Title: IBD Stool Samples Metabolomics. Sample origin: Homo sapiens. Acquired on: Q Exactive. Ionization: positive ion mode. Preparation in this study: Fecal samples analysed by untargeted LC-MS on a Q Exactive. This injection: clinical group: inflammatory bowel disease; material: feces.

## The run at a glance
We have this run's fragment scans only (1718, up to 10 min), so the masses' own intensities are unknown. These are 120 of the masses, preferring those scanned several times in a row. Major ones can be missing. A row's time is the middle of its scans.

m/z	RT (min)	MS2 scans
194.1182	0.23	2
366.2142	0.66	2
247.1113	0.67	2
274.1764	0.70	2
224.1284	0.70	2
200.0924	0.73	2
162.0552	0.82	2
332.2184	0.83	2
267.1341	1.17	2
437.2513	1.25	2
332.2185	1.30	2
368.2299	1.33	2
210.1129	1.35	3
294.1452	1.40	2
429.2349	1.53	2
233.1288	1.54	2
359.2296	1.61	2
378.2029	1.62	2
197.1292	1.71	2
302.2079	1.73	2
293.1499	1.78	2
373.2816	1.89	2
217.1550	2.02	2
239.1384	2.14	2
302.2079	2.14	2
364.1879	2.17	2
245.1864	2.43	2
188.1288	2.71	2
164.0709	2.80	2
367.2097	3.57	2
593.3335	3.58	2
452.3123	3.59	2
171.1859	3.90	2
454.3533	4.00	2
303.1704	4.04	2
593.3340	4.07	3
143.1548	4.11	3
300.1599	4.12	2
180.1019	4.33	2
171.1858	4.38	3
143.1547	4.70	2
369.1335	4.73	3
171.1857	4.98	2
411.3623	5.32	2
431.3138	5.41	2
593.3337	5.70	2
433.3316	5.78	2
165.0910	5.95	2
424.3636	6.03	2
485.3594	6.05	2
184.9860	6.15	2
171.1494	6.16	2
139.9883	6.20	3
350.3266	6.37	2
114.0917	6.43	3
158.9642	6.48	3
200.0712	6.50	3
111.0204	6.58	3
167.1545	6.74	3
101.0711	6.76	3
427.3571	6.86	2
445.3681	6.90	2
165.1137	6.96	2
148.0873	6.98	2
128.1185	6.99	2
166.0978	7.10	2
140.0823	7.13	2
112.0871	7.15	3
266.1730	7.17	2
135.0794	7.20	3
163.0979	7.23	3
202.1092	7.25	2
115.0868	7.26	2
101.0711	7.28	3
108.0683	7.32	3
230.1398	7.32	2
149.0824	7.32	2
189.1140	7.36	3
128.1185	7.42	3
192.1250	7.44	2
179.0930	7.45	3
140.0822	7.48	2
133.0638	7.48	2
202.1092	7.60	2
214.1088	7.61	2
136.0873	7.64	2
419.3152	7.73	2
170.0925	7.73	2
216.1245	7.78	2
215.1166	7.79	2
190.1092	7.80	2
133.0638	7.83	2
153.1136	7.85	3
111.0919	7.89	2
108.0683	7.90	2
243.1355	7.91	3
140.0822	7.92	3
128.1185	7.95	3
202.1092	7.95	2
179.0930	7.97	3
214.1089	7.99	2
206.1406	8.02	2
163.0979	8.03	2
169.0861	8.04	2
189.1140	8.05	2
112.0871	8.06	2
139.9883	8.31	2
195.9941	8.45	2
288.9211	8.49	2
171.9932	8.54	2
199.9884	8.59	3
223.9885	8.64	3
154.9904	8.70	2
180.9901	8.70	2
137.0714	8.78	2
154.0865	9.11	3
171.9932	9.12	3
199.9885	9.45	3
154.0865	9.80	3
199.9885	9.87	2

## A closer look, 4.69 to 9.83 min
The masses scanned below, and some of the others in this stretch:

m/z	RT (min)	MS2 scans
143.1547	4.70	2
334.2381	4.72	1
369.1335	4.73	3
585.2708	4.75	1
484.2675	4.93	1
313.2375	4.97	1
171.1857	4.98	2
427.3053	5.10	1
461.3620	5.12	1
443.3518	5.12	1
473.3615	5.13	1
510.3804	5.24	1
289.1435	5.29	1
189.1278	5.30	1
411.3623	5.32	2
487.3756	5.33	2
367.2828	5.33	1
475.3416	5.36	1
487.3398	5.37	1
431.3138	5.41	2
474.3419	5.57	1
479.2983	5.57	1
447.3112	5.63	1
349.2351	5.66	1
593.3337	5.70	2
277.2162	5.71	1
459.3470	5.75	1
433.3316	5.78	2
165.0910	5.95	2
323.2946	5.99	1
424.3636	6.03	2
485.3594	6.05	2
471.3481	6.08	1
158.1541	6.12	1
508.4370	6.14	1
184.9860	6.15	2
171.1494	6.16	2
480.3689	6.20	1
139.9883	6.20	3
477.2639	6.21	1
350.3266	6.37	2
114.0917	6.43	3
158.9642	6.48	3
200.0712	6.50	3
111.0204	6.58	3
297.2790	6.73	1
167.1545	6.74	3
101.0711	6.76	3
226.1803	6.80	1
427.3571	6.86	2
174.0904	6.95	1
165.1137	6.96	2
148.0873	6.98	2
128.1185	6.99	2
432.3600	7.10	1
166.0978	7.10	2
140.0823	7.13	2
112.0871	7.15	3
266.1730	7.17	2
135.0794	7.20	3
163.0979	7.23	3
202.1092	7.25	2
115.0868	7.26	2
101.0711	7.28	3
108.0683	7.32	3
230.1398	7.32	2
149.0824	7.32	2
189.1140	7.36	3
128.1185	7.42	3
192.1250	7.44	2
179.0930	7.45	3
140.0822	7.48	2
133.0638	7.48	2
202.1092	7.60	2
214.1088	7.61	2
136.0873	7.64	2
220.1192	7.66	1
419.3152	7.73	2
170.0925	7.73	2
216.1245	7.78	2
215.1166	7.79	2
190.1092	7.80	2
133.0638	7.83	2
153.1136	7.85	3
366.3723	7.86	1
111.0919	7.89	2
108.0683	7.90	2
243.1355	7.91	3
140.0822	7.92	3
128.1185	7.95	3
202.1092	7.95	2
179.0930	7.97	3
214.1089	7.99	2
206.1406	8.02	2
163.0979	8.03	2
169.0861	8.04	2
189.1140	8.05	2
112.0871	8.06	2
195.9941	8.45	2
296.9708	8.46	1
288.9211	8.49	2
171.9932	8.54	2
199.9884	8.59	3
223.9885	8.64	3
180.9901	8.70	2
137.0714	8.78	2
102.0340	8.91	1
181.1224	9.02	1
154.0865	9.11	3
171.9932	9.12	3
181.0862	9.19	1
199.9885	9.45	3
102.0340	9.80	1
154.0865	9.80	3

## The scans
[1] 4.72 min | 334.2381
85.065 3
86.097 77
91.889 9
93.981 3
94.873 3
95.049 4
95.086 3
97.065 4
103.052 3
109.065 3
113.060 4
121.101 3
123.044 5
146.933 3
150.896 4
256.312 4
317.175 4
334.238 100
C20H32NO3+; most likely C20H31NO3 as [M+H]+. No structure assigned. Class: Piperidines.
Possible structures for C20H31NO3 [M+H]+ (probability): O=C(CCCCCCCCc1ccc(O)c(O)c1)N1CCCCC1 (in silico), p=22%; other, p=78%
Peak assignments: 85.065 C5H9O+; 86.097 C5H12N+; 95.049 C6H7O+; 95.086 C7H11+; 97.065 C6H9O+; 109.065 C7H9O+; 113.060 C6H9O2+; 121.101 C9H13+; 123.044 C7H7O2+; 334.238 C20H32NO3+ (precursor)

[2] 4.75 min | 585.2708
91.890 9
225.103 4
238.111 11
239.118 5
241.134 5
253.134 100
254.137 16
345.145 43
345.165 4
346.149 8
C33H37N4O6+; most likely C33H36N4O6 as [M+H]+. No structure assigned. Class: Tetrapyrroles and derivatives.
Possible structures for C33H36N4O6 [M+H]+ (probability): C=CC1=C(C)C(=Cc2[nH]c(Cc3[nH]c(C=C4NC(=O)C(C)=C4CCC(=O)O)c(CCC(=O)O)c3C)c(C)c2C=C)NC1=O, p=14%; C=CC1=C(C)C(=O)NC1=Cc1[nH]c(Cc2[nH]c(C=C3NC(=O)C(C)=C3CCC(=O)O)c(CCC(=O)O)c2C)c(C=C)c1C, p=7%; C=C=c1c(C)c(O)[nH]c1=Cc1[nH]c(Cc2[nH]c(C=c3[nH]c(O)c(C)c3=CCC(=O)O)c(CCC(=O)O)c2C)c(C)c1C=C, p=4%; other, p=75%
Peak assignments: 225.103 C14H13N2O+; 238.111 C15H14N2O+•; 239.118 C15H15N2O+; 241.134 C15H17N2O+; 253.134 C16H17N2O+; 345.145 C18H21N2O5+

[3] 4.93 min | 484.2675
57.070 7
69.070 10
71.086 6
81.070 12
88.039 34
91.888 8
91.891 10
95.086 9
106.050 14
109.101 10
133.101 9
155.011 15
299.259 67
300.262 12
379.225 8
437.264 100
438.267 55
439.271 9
Composition C21H43NO9P+; not identified further.

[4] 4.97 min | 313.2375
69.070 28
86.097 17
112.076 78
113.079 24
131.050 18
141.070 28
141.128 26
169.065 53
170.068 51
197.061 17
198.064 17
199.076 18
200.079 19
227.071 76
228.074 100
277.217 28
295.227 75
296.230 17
Mass differences fit H2O to 295.227, 2 H2O to 277.217. Low-mass fragments fit 141.128 C9H17O+, 112.076 C6H10NO+, 86.097 C5H12N+, 69.070 C5H9+. Possible markers: 86.097 (leucine or isoleucine immonium).

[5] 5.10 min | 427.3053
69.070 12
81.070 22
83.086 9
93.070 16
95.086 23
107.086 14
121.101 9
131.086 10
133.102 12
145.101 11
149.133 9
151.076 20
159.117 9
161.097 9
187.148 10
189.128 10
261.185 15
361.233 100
Ion formula probably C24H43O6+.
Peak assignments: 69.070 C5H9+; 81.070 C6H9+; 83.086 C6H11+; 93.070 C7H9+; 95.086 C7H11+; 107.086 C8H11+; 121.101 C9H13+; 131.086 C10H11+; 133.102 C10H13+; 145.101 C11H13+; 149.133 C11H17+; 151.076 C9H11O2+; 159.117 C12H15+; 161.097 C11H13O+; 187.148 C14H19+; 189.128 C13H17O+

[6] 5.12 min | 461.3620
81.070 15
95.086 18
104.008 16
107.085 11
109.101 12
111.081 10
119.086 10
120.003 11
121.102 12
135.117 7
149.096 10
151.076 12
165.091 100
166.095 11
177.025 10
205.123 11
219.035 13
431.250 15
C29H49O4+; most likely C29H48O4 as [M+H]+. No structure assigned. Class: Prenol lipids. A better scan would help confirm this.
Possible structures for C29H48O4 [M+H]+ (probability): 13'-carboxy-alpha-tocopherol, Cc1c(C)c2c(c(C)c1O)CCC(C)(CCCC(C)CCCC(C)CCCC(C)C(=O)O)O2, p=44%; other, p=56%
Peak assignments: 81.070 C6H9+; 95.086 C7H11+; 107.085 C8H11+; 109.101 C8H13+; 111.081 C7H11O+; 119.086 C9H11+; 121.102 C9H13+; 135.117 C10H15+; 149.096 C10H13O+; 151.076 C9H11O2+; 165.091 C10H13O2+; 205.123 C13H17O2+

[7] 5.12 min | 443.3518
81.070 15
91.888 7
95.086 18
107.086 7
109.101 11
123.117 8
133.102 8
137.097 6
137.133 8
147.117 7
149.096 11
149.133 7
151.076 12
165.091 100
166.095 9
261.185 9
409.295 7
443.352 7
Ion formula probably C29H47O3+.
Possible structures for C29H48O4 [M+H-H2O]+ (probability): 13'-carboxy-alpha-tocopherol, Cc1c(C)c2c(c(C)c1O)CCC(C)(CCCC(C)CCCC(C)CCCC(C)C(=O)O)O2, p=13%; other, p=87%
Peak assignments: 81.070 C6H9+; 95.086 C7H11+; 107.086 C8H11+; 109.101 C8H13+; 123.117 C9H15+; 133.102 C10H13+; 137.097 C9H13O+; 137.133 C10H17+; 147.117 C11H15+; 149.096 C10H13O+; 149.133 C11H17+; 151.076 C9H11O2+; 165.091 C10H13O2+; 261.185 C17H25O2+; 443.352 C29H47O3+ (precursor)

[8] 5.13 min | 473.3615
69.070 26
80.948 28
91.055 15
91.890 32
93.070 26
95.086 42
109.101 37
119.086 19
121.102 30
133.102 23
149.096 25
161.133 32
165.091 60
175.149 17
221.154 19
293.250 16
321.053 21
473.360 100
Low-mass fragments fit 161.133 C12H17+, 149.096 C10H13O+, 133.102 C10H13+, 121.102 C9H13+, 119.086 C9H11+, 109.101 C8H13+, 95.086 C7H11+, 93.070 C7H9+, 91.055 C7H7+, 69.070 C5H9+. Possible markers: 91.055 (benzyl or tropylium). Ranked ion formulas (unconfirmed): C30H49O4+, score 0.28.

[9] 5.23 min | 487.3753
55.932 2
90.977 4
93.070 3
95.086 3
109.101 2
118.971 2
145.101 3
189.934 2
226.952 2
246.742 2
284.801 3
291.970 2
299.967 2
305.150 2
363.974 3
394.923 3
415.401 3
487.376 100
Ion formula probably C26H51N2O6+. Another ion of the same compound would help confirm this.

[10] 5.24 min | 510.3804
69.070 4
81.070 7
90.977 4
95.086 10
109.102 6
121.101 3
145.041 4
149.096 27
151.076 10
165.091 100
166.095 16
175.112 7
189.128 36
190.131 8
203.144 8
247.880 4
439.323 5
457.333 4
Ion formula probably C29H52NO6+.
Peak assignments: 81.070 C6H9+; 95.086 C7H11+; 109.102 C8H13+; 149.096 C10H13O+; 151.076 C9H11O2+; 165.091 C10H13O2+; 175.112 C12H15O+; 189.128 C13H17O+; 203.144 C14H19O+; 439.323 C29H43O3+

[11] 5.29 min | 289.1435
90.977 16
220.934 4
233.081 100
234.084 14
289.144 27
Mass differences fit C4H8 to 233.081. Ranked ion formulas (unconfirmed): C17H21O4+, score 0.54. If right, neutral C17H20O4, [M+H]+.

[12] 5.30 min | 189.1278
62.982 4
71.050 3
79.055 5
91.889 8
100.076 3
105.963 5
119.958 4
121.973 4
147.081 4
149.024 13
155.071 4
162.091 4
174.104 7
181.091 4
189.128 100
Mass differences fit C3H6 to 147.081. Low-mass fragments fit 79.055 C6H7+, 71.050 C4H7O+.

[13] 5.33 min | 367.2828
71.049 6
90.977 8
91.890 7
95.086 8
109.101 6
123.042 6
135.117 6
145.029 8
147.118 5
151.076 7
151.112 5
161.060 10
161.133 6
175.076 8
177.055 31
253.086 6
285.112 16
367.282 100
Low-mass fragments fit 161.133 C12H17+, 151.112 C10H15O+, 151.076 C9H11O2+, 147.118 C11H15+, 135.117 C10H15+, 109.101 C8H13+, 95.086 C7H11+, 71.049 C4H7O+.

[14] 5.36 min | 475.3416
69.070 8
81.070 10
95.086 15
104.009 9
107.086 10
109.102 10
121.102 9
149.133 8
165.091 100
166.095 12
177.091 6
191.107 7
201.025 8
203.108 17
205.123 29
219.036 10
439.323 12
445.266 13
C29H47O5+; most likely C29H46O5 as [M+H]+. No structure assigned.
Peak assignments: 69.070 C5H9+; 81.070 C6H9+; 95.086 C7H11+; 107.086 C8H11+; 109.102 C8H13+; 121.102 C9H13+; 149.133 C11H17+; 165.091 C10H13O2+; 177.091 C11H13O2+; 191.107 C12H15O2+; 203.108 C13H15O2+; 205.123 C13H17O2+; 439.323 C29H43O3+

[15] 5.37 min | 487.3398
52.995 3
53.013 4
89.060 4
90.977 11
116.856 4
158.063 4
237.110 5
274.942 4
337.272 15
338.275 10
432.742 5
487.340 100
Low-mass fragments fit 89.060 C4H9O2+, 53.013 C2HN2+. Possible markers: 89.060 (polyethylene glycol unit).

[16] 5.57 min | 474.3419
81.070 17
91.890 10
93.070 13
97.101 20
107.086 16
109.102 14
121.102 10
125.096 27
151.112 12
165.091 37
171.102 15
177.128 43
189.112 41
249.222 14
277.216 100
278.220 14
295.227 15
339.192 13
Low-mass fragments fit 171.102 C9H15O3+, 151.112 C10H15O+, 125.096 C8H13O+, 121.102 C9H13+, 109.102 C8H13+, 107.086 C8H11+, 97.101 C7H13+, 93.070 C7H9+, 81.070 C6H9+.

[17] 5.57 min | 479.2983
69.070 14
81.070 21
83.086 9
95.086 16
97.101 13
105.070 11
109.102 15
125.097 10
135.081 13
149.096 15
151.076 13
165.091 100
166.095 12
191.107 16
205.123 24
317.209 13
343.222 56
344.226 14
Low-mass fragments fit 151.076 C9H11O2+, 149.096 C10H13O+, 135.081 C9H11O+, 125.097 C8H13O+, 109.102 C8H13+, 105.070 C8H9+, 97.101 C7H13+, 95.086 C7H11+, 83.086 C6H11+, 81.070 C6H9+, 69.070 C5H9+.

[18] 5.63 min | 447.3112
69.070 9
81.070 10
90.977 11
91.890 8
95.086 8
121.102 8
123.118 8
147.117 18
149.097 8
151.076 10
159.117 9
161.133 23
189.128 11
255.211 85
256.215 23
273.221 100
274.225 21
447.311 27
C27H43O5+; most likely C27H42O5 as [M+H]+. No structure assigned.
Possible structures for C27H42O5 [M+H]+ (probability): CC1COC2(OC3CC4C5CCC6CC(O)CCC6(C)C5CCC4(C)C3C2C)C(O)C1=O, p=10%; CC1C2C(CC3C4CCC5CC(O)CCC5(C)C4CCC32C)OC12CCC(C(=O)O)CO2 (in silico), p=7%; other, p=83%
Peak assignments: 69.070 C5H9+; 81.070 C6H9+; 95.086 C7H11+; 121.102 C9H13+; 123.118 C9H15+; 147.117 C11H15+; 149.097 C10H13O+; 151.076 C9H11O2+; 159.117 C12H15+; 161.133 C12H17+; 189.128 C13H17O+; 255.211 C19H27+; 273.221 C19H29O+; 447.311 C27H43O5+ (precursor)

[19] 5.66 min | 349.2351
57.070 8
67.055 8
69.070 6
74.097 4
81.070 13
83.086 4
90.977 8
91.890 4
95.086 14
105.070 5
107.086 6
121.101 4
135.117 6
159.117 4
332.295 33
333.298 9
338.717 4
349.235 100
Ion formula probably C19H34NaO4+. Another ion of the same compound would help confirm this.
Peak assignments: 57.070 C4H9+; 67.055 C5H7+; 69.070 C5H9+; 81.070 C6H9+; 83.086 C6H11+; 95.086 C7H11+; 105.070 C8H9+; 107.086 C8H11+; 121.101 C9H13+; 135.117 C10H15+; 159.117 C12H15+; 349.235 C19H34NaO4+ (precursor)

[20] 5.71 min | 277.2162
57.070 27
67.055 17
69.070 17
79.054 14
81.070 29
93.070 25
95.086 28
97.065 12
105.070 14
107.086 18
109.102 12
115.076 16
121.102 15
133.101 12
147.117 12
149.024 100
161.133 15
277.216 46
Composition C18H29O2+; not identified further.
Peak assignments: 57.070 C4H9+; 67.055 C5H7+; 69.070 C5H9+; 79.054 C6H7+; 81.070 C6H9+; 93.070 C7H9+; 95.086 C7H11+; 97.065 C6H9O+; 105.070 C8H9+; 107.086 C8H11+; 109.102 C8H13+; 115.076 C6H11O2+; 121.102 C9H13+; 133.101 C10H13+; 147.117 C11H15+; 161.133 C12H17+; 277.216 C18H29O2+ (precursor)

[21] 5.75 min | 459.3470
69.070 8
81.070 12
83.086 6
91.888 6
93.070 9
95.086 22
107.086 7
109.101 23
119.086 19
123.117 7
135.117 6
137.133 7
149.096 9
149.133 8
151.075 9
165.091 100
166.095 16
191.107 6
C29H47O4+; most likely C29H46O4 as [M+H]+. No structure assigned. Class: Prenol lipids.
Possible structures for C29H46O4 [M+H]+ (probability): CC(=CCCC(C)CCCC(C)CCCC1(C)CCc2c(C)c(O)c(C)c(C)c2O1)C(=O)O (in silico), p=9%; Cc1c(C)c2c(c(C=O)c1O)CCC(C)(C(=O)CCC(C)CCCC(C)CCCC(C)C)O2, p=7%; Cc1c(C)c2c(c(C)c1OCCCCC(=O)O)CCC(C)(C=CCC(C)CCCC(C)C)O2, p=4%; other, p=80%
Peak assignments: 69.070 C5H9+; 81.070 C6H9+; 83.086 C6H11+; 93.070 C7H9+; 95.086 C7H11+; 107.086 C8H11+; 109.101 C8H13+; 119.086 C9H11+; 123.117 C9H15+; 135.117 C10H15+; 137.133 C10H17+; 149.096 C10H13O+; 149.133 C11H17+; 151.075 C9H11O2+; 165.091 C10H13O2+; 191.107 C12H15O2+

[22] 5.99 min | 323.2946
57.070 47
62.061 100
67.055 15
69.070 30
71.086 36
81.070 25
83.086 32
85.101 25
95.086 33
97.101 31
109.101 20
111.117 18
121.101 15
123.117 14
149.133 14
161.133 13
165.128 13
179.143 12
Composition C21H39O2+; not identified further. Class: Fatty Acyls.
Peak assignments: 57.070 C4H9+; 67.055 C5H7+; 69.070 C5H9+; 71.086 C5H11+; 81.070 C6H9+; 83.086 C6H11+; 85.101 C6H13+; 95.086 C7H11+; 97.101 C7H13+; 109.101 C8H13+; 111.117 C8H15+; 121.101 C9H13+; 123.117 C9H15+; 149.133 C11H17+; 161.133 C12H17+; 165.128 C11H17O+; 179.143 C12H19O+

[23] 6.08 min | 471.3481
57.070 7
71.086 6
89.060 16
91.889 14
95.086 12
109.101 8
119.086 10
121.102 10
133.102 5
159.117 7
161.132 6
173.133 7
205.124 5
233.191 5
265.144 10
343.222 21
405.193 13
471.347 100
Ion formula probably C30H47O4+.
Peak assignments: 57.070 C4H9+; 71.086 C5H11+; 95.086 C7H11+; 109.101 C8H13+; 119.086 C9H11+; 121.102 C9H13+; 133.102 C10H13+; 159.117 C12H15+; 161.132 C12H17+; 173.133 C13H17+; 205.124 C13H17O2+; 233.191 C16H25O+; 265.144 C15H21O4+; 471.347 C30H47O4+ (precursor)

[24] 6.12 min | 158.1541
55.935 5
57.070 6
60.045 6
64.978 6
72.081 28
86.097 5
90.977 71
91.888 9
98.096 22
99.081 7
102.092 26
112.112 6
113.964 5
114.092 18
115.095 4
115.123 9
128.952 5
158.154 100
C9H20NO+; most likely C9H19NO as [M+H]+. No structure assigned.
Peak assignments: 57.070 C4H9+; 60.045 C2H6NO+; 72.081 C4H10N+; 86.097 C5H12N+; 98.096 C6H12N+; 99.081 C6H11O+; 102.092 C5H12NO+; 112.112 C7H14N+; 114.092 C6H12NO+; 158.154 C9H20NO+ (precursor)

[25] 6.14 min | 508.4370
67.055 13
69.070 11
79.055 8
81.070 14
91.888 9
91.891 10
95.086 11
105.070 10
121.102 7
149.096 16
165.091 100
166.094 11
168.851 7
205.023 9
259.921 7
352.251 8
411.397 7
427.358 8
Ion formula probably C31H58NO4+.
Peak assignments: 67.055 C5H7+; 69.070 C5H9+; 79.055 C6H7+; 81.070 C6H9+; 95.086 C7H11+; 105.070 C8H9+; 121.102 C9H13+; 149.096 C10H13O+; 165.091 C10H13O2+; 427.358 C29H47O2+

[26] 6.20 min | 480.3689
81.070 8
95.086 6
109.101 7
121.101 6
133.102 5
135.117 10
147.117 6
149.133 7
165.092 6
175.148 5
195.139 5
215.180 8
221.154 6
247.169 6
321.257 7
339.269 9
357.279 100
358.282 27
Ion formula probably C28H50NO5+. Some main peaks are unassigned, so the spectrum may be mixed.

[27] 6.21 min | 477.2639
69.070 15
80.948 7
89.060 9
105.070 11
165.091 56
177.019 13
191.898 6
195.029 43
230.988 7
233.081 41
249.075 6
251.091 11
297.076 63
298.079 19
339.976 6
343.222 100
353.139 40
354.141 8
C30H37O5+; most likely C30H36O5 as [M+H]+. No structure assigned. A better scan would help confirm this.
Possible structures for C30H36O5 [M+H]+ (probability): CC(C)=CCC1=C(O)C(CC=C(C)C)(CC=C(C)C)C(=O)C2=C1OC(c1ccc(O)cc1)CC2=O, p=13%; CC(C)=CCCC(C)=CCc1c(O)c(CC=C(C)C)c(O)c2c1OC(c1ccc(O)cc1)CC2=O (in silico), p=6%; CC(C)=CCCC(C)=CCc1c(O)c(CC=C(C)C)c2c(c1O)C(=O)CC(c1ccc(O)cc1)O2 (in silico), p=3%; other, p=78%
Peak assignments: 69.070 C5H9+; 105.070 C8H9+; 165.091 C10H13O2+; 177.019 C9H5O4+; 195.029 C9H7O5+; 233.081 C13H13O4+; 297.076 C17H13O5+; 353.139 C21H21O5+

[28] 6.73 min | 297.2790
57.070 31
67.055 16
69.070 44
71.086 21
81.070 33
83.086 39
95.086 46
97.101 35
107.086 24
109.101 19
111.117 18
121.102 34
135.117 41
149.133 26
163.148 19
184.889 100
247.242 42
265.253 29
Composition C19H37O2+; not identified further. Class: Fatty Acyls.
Peak assignments: 57.070 C4H9+; 67.055 C5H7+; 69.070 C5H9+; 71.086 C5H11+; 81.070 C6H9+; 83.086 C6H11+; 95.086 C7H11+; 97.101 C7H13+; 107.086 C8H11+; 109.101 C8H13+; 111.117 C8H15+; 121.102 C9H13+; 135.117 C10H15+; 149.133 C11H17+; 163.148 C12H19+; 247.242 C18H31+; 265.253 C18H33O+

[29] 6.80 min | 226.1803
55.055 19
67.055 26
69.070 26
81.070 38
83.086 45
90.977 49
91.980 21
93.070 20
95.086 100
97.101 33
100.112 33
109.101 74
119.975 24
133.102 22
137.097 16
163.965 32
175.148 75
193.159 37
Ion formula probably C13H24NO2+.
Peak assignments: 55.055 C4H7+; 67.055 C5H7+; 69.070 C5H9+; 81.070 C6H9+; 83.086 C6H11+; 93.070 C7H9+; 95.086 C7H11+; 97.101 C7H13+; 100.112 C6H14N+; 109.101 C8H13+; 133.102 C10H13+; 137.097 C9H13O+

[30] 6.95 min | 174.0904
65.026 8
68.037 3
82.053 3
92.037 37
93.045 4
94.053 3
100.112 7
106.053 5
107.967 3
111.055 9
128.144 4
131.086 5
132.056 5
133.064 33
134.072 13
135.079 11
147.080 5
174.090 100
Mass differences fit HCN to 147.080. Low-mass fragments fit 134.072 C7H8N3+, 132.056 C7H6N3+, 131.086 C10H11+, 100.112 C6H14N+.

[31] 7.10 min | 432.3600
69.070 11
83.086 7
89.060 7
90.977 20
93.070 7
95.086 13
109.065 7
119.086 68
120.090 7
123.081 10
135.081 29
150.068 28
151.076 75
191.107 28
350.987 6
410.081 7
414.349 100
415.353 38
Mass differences fit H2O to 414.349. Ranked ion formulas (unconfirmed): C26H46N3O2+, score 0.61. If right, neutral C26H45N3O2, [M+H]+. Assuming C26H46N3O2+: assigned product ions: 414.349 C26H44N3O+, 191.107 C12H15O2+, 151.076 C9H11O2+, 135.081 C9H11O+, 123.081 C8H11O+, 119.086 C9H11+, 109.065 C7H9O+, 95.086 C7H11+, 93.070 C7H9+, 83.086 C6H11+, 69.070 C5H9+.

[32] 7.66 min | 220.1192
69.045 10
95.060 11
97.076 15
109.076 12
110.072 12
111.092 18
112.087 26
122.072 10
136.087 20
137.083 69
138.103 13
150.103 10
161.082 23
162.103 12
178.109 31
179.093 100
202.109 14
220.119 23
Ion formula probably C10H14N5O+.
Peak assignments: 69.045 C3H5N2+; 95.060 C5H7N2+; 97.076 C5H9N2+; 109.076 C6H9N2+; 110.072 C5H8N3+; 111.092 C6H11N2+; 112.087 C5H10N3+; 122.072 C6H8N3+; 136.087 C7H10N3+; 137.083 C6H9N4+; 138.103 C7H12N3+; 150.103 C8H12N3+; 161.082 C8H9N4+; 162.103 C9H12N3+; 178.109 C8H12N5+; 179.093 C8H11N4O+; 202.109 C10H12N5+; 220.119 C10H14N5O+ (precursor)

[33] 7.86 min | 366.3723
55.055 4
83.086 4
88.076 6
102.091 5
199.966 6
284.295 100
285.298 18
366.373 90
C24H48NO+; most likely C24H47NO as [M+H]+. No structure assigned. A better scan would help confirm this.
Possible structures for C24H47NO [M+H]+ (probability): N-cyclohexyloctadecanamide, CCCCCCCCCCCCCCCCCC(=O)NC1CCCCC1, p=43%; other, p=57%
Peak assignments: 83.086 C6H11+; 88.076 C4H10NO+; 102.091 C5H12NO+; 284.295 C18H38NO+; 366.373 C24H48NO+ (precursor)

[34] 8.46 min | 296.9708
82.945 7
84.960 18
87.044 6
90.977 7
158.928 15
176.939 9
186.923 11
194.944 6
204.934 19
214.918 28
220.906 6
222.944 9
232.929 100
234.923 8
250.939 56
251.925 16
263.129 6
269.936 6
Reads as inorganic or metal-containing ion.

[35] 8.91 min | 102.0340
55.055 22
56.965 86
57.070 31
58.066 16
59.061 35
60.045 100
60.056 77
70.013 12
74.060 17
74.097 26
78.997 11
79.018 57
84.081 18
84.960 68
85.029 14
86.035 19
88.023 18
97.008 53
No confident match or formula.

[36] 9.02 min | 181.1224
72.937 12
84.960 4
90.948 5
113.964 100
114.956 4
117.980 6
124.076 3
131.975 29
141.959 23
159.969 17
Ion formula probably C11H17O2+. This spectrum alone may not be enough to confirm it. Some main peaks are unassigned, so the spectrum may be mixed.

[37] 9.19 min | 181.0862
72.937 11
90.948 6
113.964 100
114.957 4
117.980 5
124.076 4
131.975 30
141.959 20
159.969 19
Ion formula probably C10H13O3+. Some main peaks are unassigned, so the spectrum may be mixed.

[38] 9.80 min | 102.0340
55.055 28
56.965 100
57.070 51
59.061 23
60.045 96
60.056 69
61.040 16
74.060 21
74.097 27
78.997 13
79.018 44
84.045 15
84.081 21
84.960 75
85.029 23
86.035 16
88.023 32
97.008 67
Unassigned.

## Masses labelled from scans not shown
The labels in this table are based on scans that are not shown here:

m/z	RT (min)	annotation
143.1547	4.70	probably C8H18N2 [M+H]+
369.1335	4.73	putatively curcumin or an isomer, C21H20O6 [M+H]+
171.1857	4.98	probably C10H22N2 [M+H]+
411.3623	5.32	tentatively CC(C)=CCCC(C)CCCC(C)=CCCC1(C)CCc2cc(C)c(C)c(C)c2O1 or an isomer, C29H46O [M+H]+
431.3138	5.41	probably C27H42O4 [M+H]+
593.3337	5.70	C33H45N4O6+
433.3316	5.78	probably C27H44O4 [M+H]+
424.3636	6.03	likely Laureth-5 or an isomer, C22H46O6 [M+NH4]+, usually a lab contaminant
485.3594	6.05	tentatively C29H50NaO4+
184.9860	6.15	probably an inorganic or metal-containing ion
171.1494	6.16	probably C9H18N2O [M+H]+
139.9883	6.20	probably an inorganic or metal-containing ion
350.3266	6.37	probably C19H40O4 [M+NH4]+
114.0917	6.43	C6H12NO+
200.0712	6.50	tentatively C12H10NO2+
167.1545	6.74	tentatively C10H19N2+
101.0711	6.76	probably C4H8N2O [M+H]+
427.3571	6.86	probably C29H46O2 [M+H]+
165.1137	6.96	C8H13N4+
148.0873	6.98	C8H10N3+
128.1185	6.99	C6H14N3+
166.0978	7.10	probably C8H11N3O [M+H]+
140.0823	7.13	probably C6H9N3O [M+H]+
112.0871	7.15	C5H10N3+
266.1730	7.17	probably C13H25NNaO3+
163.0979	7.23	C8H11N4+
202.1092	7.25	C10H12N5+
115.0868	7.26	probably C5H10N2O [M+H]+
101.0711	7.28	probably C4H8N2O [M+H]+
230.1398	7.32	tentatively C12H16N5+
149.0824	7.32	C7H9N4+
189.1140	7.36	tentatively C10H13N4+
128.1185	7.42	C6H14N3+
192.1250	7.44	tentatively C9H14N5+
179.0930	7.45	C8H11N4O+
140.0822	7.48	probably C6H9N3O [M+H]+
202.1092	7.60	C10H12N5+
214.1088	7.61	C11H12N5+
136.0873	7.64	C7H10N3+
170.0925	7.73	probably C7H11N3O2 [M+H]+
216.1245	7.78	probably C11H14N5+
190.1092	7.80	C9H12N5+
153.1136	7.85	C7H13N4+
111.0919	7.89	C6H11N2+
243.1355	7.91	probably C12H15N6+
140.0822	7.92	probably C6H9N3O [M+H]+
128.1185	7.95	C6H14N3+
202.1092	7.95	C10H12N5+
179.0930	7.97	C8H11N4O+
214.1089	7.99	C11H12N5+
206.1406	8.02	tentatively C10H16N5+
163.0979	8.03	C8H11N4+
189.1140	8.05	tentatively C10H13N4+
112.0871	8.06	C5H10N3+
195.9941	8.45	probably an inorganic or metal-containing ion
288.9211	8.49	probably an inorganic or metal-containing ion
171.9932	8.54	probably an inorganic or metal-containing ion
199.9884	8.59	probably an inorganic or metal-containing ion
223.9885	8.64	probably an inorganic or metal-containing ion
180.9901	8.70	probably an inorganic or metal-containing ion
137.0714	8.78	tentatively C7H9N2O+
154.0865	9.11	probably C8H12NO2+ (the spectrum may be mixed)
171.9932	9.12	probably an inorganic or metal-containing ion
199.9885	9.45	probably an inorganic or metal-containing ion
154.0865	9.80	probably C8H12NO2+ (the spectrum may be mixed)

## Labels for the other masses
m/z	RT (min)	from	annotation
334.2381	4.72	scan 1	probably C20H31NO3 [M+H]+
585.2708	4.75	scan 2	probably C33H36N4O6 [M+H]+
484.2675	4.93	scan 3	probably C21H43NO9P+
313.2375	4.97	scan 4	unknown
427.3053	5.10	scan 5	tentatively C24H43O6+
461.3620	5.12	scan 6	probably C29H48O4 [M+H]+
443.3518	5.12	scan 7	tentatively C29H47O3+
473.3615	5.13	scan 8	unknown
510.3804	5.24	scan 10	tentatively C29H52NO6+
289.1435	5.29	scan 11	unknown
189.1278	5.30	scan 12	unknown
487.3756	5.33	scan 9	tentatively C26H51N2O6+
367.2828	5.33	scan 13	unknown
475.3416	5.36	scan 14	probably C29H46O5 [M+H]+
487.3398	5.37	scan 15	unknown
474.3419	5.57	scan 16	unknown
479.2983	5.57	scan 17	unknown
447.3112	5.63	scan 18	probably C27H42O5 [M+H]+
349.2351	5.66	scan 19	tentatively C19H34NaO4+
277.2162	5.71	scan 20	C18H29O2+
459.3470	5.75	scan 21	probably C29H46O4 [M+H]+
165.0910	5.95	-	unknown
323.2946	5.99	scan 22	C21H39O2+
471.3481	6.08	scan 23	tentatively C30H47O4+
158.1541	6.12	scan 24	probably C9H19NO [M+H]+
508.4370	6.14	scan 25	tentatively C31H58NO4+
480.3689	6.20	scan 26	tentatively C28H50NO5+ (the spectrum may be mixed)
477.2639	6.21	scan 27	probably C30H36O5 [M+H]+
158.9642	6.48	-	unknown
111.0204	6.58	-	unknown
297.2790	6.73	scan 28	C19H37O2+
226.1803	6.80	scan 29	tentatively C13H24NO2+
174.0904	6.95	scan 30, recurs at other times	unknown (perhaps background, or a peak's tail)
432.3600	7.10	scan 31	unknown
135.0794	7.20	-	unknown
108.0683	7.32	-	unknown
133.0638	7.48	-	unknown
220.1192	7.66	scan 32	tentatively C10H14N5O+
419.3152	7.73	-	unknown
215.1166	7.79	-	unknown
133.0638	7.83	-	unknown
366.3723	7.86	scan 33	probably C24H47NO [M+H]+
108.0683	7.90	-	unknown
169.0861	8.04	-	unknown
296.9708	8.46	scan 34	probably an inorganic or metal-containing ion
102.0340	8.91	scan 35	unknown
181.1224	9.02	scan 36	tentatively C11H17O2+ (the spectrum may be mixed)
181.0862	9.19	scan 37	tentatively C10H13O3+ (the spectrum may be mixed)
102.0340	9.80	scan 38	unknown